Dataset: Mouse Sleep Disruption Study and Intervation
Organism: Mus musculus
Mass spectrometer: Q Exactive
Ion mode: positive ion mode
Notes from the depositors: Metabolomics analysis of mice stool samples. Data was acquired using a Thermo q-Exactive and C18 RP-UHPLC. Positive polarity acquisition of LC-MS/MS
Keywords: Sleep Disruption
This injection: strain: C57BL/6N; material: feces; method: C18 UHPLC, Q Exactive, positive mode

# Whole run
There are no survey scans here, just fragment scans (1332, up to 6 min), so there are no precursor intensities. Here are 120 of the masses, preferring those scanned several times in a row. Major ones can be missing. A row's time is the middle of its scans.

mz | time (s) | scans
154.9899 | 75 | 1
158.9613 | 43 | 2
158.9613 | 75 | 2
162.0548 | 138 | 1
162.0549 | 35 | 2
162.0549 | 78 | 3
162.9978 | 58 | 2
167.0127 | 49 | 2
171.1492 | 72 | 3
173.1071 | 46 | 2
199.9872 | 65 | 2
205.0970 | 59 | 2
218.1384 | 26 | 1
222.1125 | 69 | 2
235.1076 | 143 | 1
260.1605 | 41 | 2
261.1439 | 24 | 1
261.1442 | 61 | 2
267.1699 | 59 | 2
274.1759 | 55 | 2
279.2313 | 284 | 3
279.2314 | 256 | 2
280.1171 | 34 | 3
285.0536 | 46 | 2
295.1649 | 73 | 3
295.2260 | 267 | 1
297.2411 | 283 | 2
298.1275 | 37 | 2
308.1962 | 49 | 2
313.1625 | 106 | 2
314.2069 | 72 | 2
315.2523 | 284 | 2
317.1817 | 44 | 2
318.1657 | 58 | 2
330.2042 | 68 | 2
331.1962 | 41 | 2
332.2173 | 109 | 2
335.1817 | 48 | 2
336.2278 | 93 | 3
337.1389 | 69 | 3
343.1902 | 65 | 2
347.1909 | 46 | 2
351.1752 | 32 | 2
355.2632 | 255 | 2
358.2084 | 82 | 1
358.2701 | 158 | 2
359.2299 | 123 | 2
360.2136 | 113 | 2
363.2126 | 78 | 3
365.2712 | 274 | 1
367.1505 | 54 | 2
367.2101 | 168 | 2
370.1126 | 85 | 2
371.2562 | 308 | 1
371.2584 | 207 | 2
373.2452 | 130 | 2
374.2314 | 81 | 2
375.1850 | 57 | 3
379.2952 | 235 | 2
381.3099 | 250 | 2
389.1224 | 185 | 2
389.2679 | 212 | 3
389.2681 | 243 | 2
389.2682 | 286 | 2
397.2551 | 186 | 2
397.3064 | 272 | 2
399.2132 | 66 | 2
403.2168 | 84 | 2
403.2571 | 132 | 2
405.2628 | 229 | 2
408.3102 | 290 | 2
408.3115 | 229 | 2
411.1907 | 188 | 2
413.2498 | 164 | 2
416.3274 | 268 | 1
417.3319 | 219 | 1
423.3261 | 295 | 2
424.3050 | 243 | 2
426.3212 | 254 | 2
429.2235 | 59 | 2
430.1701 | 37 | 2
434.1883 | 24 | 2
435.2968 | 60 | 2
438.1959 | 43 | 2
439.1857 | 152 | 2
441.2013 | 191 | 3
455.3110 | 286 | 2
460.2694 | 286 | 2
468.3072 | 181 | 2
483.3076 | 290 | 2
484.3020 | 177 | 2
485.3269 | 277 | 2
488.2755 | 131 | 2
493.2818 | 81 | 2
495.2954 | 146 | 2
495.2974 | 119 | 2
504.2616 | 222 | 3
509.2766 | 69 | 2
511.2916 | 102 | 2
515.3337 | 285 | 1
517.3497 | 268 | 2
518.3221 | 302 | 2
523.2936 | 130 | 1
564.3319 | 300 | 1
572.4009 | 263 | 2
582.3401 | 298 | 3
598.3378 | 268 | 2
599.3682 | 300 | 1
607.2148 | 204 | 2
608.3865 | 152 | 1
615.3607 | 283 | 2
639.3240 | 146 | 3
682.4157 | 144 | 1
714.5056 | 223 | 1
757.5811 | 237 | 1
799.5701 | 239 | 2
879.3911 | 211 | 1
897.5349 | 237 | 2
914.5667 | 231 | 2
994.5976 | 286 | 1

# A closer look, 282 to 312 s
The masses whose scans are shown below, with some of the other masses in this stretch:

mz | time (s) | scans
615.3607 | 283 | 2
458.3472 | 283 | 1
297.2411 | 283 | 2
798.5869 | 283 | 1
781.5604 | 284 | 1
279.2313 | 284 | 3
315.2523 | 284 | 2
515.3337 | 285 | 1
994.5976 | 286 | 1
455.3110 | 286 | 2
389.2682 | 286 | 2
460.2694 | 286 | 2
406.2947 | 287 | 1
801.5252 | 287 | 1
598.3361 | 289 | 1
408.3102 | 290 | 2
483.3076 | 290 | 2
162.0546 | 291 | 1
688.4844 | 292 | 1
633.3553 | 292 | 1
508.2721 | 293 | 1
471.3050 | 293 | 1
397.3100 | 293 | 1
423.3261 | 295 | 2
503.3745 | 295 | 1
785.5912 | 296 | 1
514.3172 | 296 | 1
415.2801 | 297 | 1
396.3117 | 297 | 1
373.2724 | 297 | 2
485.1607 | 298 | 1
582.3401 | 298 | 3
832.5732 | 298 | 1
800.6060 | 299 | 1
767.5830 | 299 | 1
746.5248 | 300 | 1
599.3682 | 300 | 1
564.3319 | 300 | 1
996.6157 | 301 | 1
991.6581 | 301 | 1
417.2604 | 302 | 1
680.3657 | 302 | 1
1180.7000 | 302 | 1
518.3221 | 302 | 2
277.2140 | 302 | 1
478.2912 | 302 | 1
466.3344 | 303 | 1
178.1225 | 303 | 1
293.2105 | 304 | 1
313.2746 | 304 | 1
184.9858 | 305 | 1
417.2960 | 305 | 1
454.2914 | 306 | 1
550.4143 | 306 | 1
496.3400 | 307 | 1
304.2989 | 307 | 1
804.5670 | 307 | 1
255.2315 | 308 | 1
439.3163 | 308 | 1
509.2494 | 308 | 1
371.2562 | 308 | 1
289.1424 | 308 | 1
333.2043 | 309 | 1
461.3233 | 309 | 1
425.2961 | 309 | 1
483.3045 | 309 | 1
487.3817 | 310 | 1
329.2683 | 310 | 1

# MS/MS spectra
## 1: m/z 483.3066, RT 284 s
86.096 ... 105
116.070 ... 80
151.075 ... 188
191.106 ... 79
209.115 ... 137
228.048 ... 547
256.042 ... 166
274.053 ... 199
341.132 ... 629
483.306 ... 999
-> By mass alone: 116.070 C5H10NO2+, 86.096 C5H12N+. Possible markers: 86.096 (leucine or isoleucine immonium).

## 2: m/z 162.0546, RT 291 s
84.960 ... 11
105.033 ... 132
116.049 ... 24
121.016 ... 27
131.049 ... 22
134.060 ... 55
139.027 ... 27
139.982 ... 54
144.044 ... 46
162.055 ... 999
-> Ion C9H8NO2+, likely [M+H]+ of C9H7NO2; structure open. Confidence 0.85.
Annotated peaks:
  162.055: C9H8NO2+ (precursor)
  144.044: C9H6NO+ (loss of H2O)
  134.060: C8H8NO+ (loss of CO)
  116.049: C8H6N+ (loss of CH2O2)
  105.033: C7H5O+ (loss of C2H3NO)
Possible structures for C9H7NO2 [M+H]+ (probability):
  2-methyl-3H-4,7-epoxyisoindol-1-one, CN1Cc2c(c3ccc2o3)C1=O: 0.08
  2-phenyloxazol-5(4H)-one, O=C1CN=C(c2ccccc2)O1: 0.05
  Quinoline-4,8-diol, Oc1ccnc2c(O)cccc12: 0.04
  none of these: 0.83

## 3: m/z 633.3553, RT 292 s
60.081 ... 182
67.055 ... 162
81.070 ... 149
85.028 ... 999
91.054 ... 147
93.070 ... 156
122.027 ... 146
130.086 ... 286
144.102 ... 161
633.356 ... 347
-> By mass alone: 93.070 C7H9+, 91.054 C7H7+, 85.028 C4H5O2+, 81.070 C6H9+, 67.055 C5H7+, 60.081 C3H10N+. Possible markers: 85.028 (the acylcarnitine marker).

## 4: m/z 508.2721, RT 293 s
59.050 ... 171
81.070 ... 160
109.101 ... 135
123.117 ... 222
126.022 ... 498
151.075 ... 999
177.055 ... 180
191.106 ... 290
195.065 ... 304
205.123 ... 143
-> Ion C27H42NO6S+, likely [M+H]+ of C27H41NO6S; structure open. Confidence 0.88.
Annotated peaks:
  205.123: C13H17O2+
  195.065: C10H11O4+
  191.106: C12H15O2+
  177.055: C10H9O3+
  151.075: C9H11O2+
  126.022: C2H8NO3S+
  123.117: C9H15+
  109.101: C8H13+
  81.070: C6H9+
  59.050: C3H7O+
Possible structures for C27H41NO6S [M+H]+ (probability):
  CC(=CCCC1(C)CCc2cc(O)c(C)c(C)c2O1)CCC=C(C)CCC(=O)NCCS(=O)(=O)O (in silico): 0.21
  none of these: 0.79

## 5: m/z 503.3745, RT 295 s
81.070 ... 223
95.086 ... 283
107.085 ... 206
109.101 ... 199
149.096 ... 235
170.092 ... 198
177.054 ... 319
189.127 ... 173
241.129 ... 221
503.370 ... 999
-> The ion is C31H51O5+. Confidence 0.98.
Annotated peaks:
  503.370: C31H51O5+ (precursor)
  189.127: C13H17O+
  177.054: C10H9O3+
  149.096: C10H13O+
  109.101: C8H13+
  107.085: C8H11+
  95.086: C7H11+
  81.070: C6H9+

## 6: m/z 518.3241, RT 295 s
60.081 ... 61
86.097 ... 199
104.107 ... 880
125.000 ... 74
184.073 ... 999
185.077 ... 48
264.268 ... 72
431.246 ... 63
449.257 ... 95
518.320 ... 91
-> [M+H]+ of LPC 18:3, C26H48NO7P (rule-based lipid annotation).
Annotated peaks:
  518.320: C26H49NO7P+ (precursor)
  264.268: C18H34N+
  184.073: C5H15NO4P+
  125.000: C2H6O4P+
  104.107: C5H14NO+
  86.097: C5H12N+
  60.081: C3H10N+

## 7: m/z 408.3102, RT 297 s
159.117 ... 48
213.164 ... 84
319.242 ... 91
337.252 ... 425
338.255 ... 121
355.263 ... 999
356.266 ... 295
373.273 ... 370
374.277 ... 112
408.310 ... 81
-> The ion is C24H42NO4+. Confidence 1.00.
Annotated peaks:
  408.310: C24H42NO4+ (precursor)
  373.273: C24H37O3+ (loss of H2O + NH3)
  355.263: C24H35O2+ (loss of 2 H2O + NH3)
  337.252: C24H33O+
  319.242: C24H31+
  213.164: C16H21+
  159.117: C12H15+

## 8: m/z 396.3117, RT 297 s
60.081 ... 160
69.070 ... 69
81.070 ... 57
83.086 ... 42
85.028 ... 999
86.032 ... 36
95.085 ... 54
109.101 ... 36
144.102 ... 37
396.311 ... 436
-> Level 3: CAR 16:2 | C23H41NO4 | [M+H]+. Double-bond position and branching are not determined.
Annotated peaks:
  396.311: C23H42NO4+ (precursor)
  95.085: C7H11+
  85.028: C4H5O2+
  83.086: C6H11+
  81.070: C6H9+
  69.070: C5H9+
  60.081: C3H10N+

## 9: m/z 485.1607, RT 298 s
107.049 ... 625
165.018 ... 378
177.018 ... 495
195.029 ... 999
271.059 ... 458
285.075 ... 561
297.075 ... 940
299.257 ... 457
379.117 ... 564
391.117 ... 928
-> Ion C29H25O7+, likely [M+H]+ of C29H24O7; structure open. Confidence 0.96. Likely class: Diarylheptanoids.
Annotated peaks:
  391.117: C23H19O6+ (loss of C6H6O)
  379.117: C22H19O6+
  297.075: C17H13O5+
  285.075: C16H13O5+
  271.059: C15H11O5+
  195.029: C9H7O5+
  177.018: C9H5O4+
  165.018: C8H5O4+
  107.049: C7H7O+

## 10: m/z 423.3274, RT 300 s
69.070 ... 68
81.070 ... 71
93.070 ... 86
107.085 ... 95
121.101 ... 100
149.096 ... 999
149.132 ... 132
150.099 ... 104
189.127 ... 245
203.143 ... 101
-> The ion is C29H43O2+. Confidence 0.99. Likely class: Prenol lipids.
Annotated peaks:
  203.143: C14H19O+
  189.127: C13H17O+
  149.132: C11H17+
  149.096: C10H13O+
  121.101: C9H13+
  107.085: C8H11+
  93.070: C7H9+
  81.070: C6H9+
  69.070: C5H9+

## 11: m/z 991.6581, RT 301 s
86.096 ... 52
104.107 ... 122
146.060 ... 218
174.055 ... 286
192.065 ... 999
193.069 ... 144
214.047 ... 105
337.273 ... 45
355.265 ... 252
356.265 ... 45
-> By mass alone: 104.107 C5H14NO+, 86.096 C5H12N+.

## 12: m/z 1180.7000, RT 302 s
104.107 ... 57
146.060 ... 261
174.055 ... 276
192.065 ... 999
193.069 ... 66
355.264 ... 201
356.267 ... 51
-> Ion C68H98N3O14+, likely [2M+NH4]+ of C34H47NO7; structure open. This ion alone may not settle the call. Confidence 0.91.
Annotated peaks:
  355.264: C24H35O2+
  192.065: C10H10NO3+
  174.055: C10H8NO2+
  146.060: C9H8NO+
  104.107: C5H14NO+

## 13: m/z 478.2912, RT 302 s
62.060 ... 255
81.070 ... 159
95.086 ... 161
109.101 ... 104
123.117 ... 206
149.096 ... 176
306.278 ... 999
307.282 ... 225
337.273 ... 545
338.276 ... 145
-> Fragments are those of a lysophosphatidylethanolamine. Mass fits LPE 18:2, C23H44NO7P, as [M+H]+.
Annotated peaks:
  337.273: C21H37O3+
  306.278: C20H36NO+
  149.096: C10H13O+
  123.117: C9H15+
  109.101: C8H13+
  95.086: C7H11+
  81.070: C6H9+
  62.060: C2H8NO+

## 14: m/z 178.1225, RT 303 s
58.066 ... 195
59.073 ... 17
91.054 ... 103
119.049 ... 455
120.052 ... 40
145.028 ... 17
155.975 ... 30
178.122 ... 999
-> The ion is C11H16NO+. Confidence 1.00.
Annotated peaks:
  178.122: C11H16NO+ (precursor)
  119.049: C8H7O+ (loss of C3H9N)
  91.054: C7H7+ (loss of C4H9NO)
  58.066: C3H8N+
Possible structures for C11H16NO [M]+ (probability):
  (3-formylphenyl)methyl-trimethylazanium, C[N+](C)(C)Cc1cccc(C=O)c1: 0.34
  (2-formylphenyl)methyl-trimethylazanium, C[N+](C)(C)Cc1ccccc1C=O: 0.27
  trimethyl(phenacyl)azanium, C[N+](C)(C)CC(=O)c1ccccc1: 0.16
  (4-formylphenyl)methyl-trimethylazanium, C[N+](C)(C)Cc1ccc(C=O)cc1: 0.04
  none of these: 0.19

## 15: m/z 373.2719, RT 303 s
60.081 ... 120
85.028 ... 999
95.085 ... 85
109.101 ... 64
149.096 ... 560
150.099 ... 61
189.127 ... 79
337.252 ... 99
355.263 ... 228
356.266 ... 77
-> The ion is C24H37O3+. Confidence 0.92.
Annotated peaks:
  355.263: C24H35O2+ (loss of H2O)
  337.252: C24H33O+ (loss of 2 H2O)
  189.127: C13H17O+
  149.096: C10H13O+
  109.101: C8H13+
  95.085: C7H11+
  85.028: C4H5O2+

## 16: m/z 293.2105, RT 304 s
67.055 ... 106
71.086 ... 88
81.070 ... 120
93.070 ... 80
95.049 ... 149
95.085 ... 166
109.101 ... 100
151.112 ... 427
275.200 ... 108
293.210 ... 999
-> The ion is C18H29O3+. Confidence 1.00.
Annotated peaks:
  293.210: C18H29O3+ (precursor)
  275.200: C18H27O2+ (loss of H2O)
  151.112: C10H15O+
  109.101: C8H13+
  95.085: C7H11+
  95.049: C6H7O+
  93.070: C7H9+
  81.070: C6H9+
  71.086: C5H11+
  67.055: C5H7+

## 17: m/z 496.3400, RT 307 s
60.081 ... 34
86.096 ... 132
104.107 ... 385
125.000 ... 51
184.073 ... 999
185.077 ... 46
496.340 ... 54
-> Fragments are those of a lysophosphatidylcholine. Mass fits LPC 16:0, C24H50NO7P, as [M+H]+.
Annotated peaks:
  496.340: C24H51NO7P+ (precursor)
  184.073: C5H15NO4P+
  125.000: C2H6O4P+
  104.107: C5H14NO+
  86.096: C5H12N+

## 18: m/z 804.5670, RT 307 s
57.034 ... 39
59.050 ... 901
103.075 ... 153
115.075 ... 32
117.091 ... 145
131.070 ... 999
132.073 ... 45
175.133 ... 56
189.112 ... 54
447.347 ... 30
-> Tentative composition C39H82NO15+. Confidence 0.69.
Annotated peaks:
  189.112: C9H17O4+
  175.133: C9H19O3+
  131.070: C6H11O3+
  117.091: C6H13O2+
  103.075: C5H11O2+
  59.050: C3H7O+
Possible structures for C39H78O15 [M+NH4]+ (probability):
  CC(O)COC(C)COC(C)COC(C)COC(C)COC(C)COC(C)COC(C)COC(C)COC(C)COC(C)COC(C)COC(C)C(=O)O (in silico): 0.11
  CC(O)COC(C)COC(C)COC(C)COC(C)COC(C)COC(C)COC(C)COC(C)COC(C)COC(C)COC(C)COCCC(=O)O: 0.06
  none of these: 0.83

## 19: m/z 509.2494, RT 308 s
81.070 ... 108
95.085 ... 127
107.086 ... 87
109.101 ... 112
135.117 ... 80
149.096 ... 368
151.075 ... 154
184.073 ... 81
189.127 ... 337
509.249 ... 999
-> By mass alone: 135.117 C10H15+, 109.101 C8H13+, 107.086 C8H11+, 95.085 C7H11+, 81.070 C6H9+.

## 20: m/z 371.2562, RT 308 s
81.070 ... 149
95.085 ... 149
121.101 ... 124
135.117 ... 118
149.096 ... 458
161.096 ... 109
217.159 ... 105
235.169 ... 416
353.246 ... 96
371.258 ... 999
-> [M+H]+ of C24H34O3, probably 3-oxochola-4,6-dien-24-oate, CC(CCC(=O)O)C1CCC2C3C=CC4=CC(=O)CCC4(C)C3CCC12C. Confidence 0.88.
Annotated peaks:
  371.258: C24H35O3+ (precursor)
  353.246: C24H33O2+ (loss of H2O)
  235.169: C15H23O2+
  217.159: C15H21O+
  161.096: C11H13O+
  149.096: C10H13O+
  135.117: C10H15+
  121.101: C9H13+
  95.085: C7H11+
  81.070: C6H9+
Possible structures for C24H34O3 [M+H]+ (probability):
  3-oxochola-4,6-dien-24-oate, CC(CCC(=O)O)C1CCC2C3C=CC4=CC(=O)CCC4(C)C3CCC12C: 0.88
  none of these: 0.12

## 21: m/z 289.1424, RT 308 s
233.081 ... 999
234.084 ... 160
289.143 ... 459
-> Tentative composition C15H22NaO4+. This ion alone may not settle the call.

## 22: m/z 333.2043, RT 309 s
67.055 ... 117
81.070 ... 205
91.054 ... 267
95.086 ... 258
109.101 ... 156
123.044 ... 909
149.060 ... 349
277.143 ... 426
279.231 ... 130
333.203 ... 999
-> Tentative composition C18H30NaO4+. Confidence 0.58.
Annotated peaks:
  333.203: C18H30NaO4+ (precursor)
  149.060: C9H9O2+
  123.044: C7H7O2+
  109.101: C8H13+
  95.086: C7H11+
  91.054: C7H7+
  81.070: C6H9+
  67.055: C5H7+

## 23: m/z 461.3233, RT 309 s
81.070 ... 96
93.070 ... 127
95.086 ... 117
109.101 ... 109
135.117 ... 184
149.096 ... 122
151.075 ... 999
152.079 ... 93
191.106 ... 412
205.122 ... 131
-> Ion C28H45O5+, likely [M+H]+ of C28H44O5; structure open. Confidence 0.82. Likely class: Prenol lipids.
Annotated peaks:
  205.122: C13H17O2+
  191.106: C12H15O2+
  151.075: C9H11O2+
  149.096: C10H13O+
  135.117: C10H15+
  109.101: C8H13+
  95.086: C7H11+
  93.070: C7H9+
  81.070: C6H9+

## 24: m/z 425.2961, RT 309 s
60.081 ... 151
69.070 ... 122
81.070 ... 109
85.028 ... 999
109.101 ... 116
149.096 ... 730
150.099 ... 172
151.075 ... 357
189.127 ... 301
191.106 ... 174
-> By mass alone: 109.101 C8H13+, 85.028 C4H5O2+, 81.070 C6H9+, 69.070 C5H9+, 60.081 C3H10N+. Possible markers: 85.028 (the acylcarnitine marker).

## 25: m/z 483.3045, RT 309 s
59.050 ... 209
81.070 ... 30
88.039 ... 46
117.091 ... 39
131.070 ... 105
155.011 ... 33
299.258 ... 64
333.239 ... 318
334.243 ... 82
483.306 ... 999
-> Appears at about the same time as scan 23, and the two masses fit one molecule, C28H44O5, as [M+H]+ there and [M+Na]+ here. That would make the ion C28H44NaO5+.
Annotated peaks:
  483.306: C28H44NaO5+ (precursor)
  333.239: C19H34NaO3+
  299.258: C18H35O3+
  131.070: C6H11O3+
  117.091: C6H13O2+
  81.070: C6H9+
  59.050: C3H7O+

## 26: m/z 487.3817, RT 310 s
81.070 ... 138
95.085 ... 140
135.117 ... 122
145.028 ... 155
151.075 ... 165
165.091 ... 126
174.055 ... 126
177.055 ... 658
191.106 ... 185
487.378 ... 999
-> By mass alone: 135.117 C10H15+, 95.085 C7H11+, 81.070 C6H9+.

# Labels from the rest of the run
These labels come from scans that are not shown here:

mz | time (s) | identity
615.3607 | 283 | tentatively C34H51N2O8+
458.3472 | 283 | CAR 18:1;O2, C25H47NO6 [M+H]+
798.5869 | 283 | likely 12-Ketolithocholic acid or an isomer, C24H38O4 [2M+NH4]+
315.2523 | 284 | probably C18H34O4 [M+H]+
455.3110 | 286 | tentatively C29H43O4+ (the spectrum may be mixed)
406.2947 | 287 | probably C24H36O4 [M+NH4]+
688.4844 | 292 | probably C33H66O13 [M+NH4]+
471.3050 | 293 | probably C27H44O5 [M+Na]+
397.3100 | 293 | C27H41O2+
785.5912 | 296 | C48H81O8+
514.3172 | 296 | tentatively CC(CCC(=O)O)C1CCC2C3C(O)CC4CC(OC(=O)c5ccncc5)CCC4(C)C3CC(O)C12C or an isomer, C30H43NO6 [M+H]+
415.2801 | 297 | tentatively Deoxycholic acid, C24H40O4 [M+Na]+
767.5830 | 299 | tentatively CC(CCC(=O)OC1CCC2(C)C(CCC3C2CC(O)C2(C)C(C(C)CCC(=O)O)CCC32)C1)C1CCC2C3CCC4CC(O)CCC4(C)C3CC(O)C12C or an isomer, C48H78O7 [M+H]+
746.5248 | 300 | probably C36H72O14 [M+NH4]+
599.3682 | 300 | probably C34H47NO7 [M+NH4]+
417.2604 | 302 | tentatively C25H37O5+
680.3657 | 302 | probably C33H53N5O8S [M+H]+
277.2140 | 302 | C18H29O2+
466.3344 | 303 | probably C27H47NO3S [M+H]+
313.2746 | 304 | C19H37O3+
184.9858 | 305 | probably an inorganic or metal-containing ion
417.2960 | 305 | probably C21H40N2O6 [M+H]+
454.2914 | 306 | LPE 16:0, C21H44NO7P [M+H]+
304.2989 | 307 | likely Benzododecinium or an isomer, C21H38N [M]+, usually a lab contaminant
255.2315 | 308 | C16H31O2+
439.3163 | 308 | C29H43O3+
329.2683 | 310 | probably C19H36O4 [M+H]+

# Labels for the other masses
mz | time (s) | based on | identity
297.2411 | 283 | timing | probably [M+H-H2O]+ of the molecule that gives 315.2523 (C18H34O4)
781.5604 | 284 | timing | probably [2M+H]+ of the molecule that gives 798.5869 (likely 12-Ketolithocholic acid or an isomer)
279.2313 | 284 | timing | probably [M+H-2H2O]+ of the molecule that gives 315.2523 (C18H34O4)
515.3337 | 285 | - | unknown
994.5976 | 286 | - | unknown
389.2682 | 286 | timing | probably [M+H]+ of the molecule that gives 406.2947 (C24H36O4)
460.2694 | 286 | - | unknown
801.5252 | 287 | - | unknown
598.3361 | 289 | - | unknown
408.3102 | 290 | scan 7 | C24H42NO4+
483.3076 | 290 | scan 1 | unknown
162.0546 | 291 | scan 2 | probably C9H7NO2 [M+H]+
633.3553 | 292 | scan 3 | unknown
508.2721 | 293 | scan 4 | probably C27H41NO6S [M+H]+
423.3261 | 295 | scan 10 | C29H43O2+
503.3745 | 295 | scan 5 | C31H51O5+
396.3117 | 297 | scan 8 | CAR 16:2, C23H41NO4 [M+H]+
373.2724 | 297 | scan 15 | C24H37O3+
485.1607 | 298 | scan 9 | probably C29H24O7 [M+H]+
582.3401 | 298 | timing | probably [M+H]+ of the molecule that gives 599.3682 (C34H47NO7)
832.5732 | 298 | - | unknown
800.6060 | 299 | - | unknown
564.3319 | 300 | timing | probably [M+H-H2O]+ of the molecule that gives 599.3682 (C34H47NO7)
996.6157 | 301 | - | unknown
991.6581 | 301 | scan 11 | unknown
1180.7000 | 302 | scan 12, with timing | probably [2M+NH4]+ of the molecule that gives 599.3682 (C34H47NO7)
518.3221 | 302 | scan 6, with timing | LPC 18:3, C26H48NO7P [M+H]+, though it may just be [M+Na]+ of the molecule that gives 496.3400 (LPC 16:0)
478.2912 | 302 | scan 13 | LPE 18:2, C23H44NO7P [M+H]+
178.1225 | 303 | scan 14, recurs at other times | C11H16NO+ (perhaps background, or a peak's tail)
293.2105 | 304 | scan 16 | C18H29O3+
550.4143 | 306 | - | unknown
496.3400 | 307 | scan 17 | LPC 16:0, C24H50NO7P [M+H]+
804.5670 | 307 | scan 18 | tentatively C39H82NO15+
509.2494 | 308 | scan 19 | unknown
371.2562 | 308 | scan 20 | likely 3-oxochola-4,6-dien-24-oate, C24H34O3 [M+H]+
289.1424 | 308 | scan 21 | tentatively C15H22NaO4+
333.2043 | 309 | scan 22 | tentatively C18H30NaO4+
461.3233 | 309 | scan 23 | probably C28H44O5 [M+H]+
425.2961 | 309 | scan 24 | unknown
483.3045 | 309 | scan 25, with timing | probably [M+Na]+ of the molecule that gives 461.3233 (C28H44O5)
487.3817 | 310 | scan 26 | unknown

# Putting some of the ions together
- At 283 s, 2 masses probably come from one molecule, likely 12-Ketolithocholic acid or an isomer (C24H38O4): 798.5869 [2M+NH4]+ and 781.5604 [2M+H]+.
- At 284 s, 3 masses probably come from one molecule, C18H34O4: 315.2523 [M+H]+, 297.2411 [M+H-H2O]+ and 279.2313 [M+H-2H2O]+.
- At 287 s, 2 masses probably come from one molecule, C24H36O4: 406.2947 [M+NH4]+ and 389.2682 [M+H]+.
- At 300 s, 4 masses probably come from one molecule, C34H47NO7: 599.3682 [M+NH4]+, 582.3401 [M+H]+, 564.3319 [M+H-H2O]+ and 1180.7000 [2M+NH4]+.
- At 309 s, 2 masses probably come from one molecule, C28H44O5: 461.3233 [M+H]+ and 483.3045 [M+Na]+.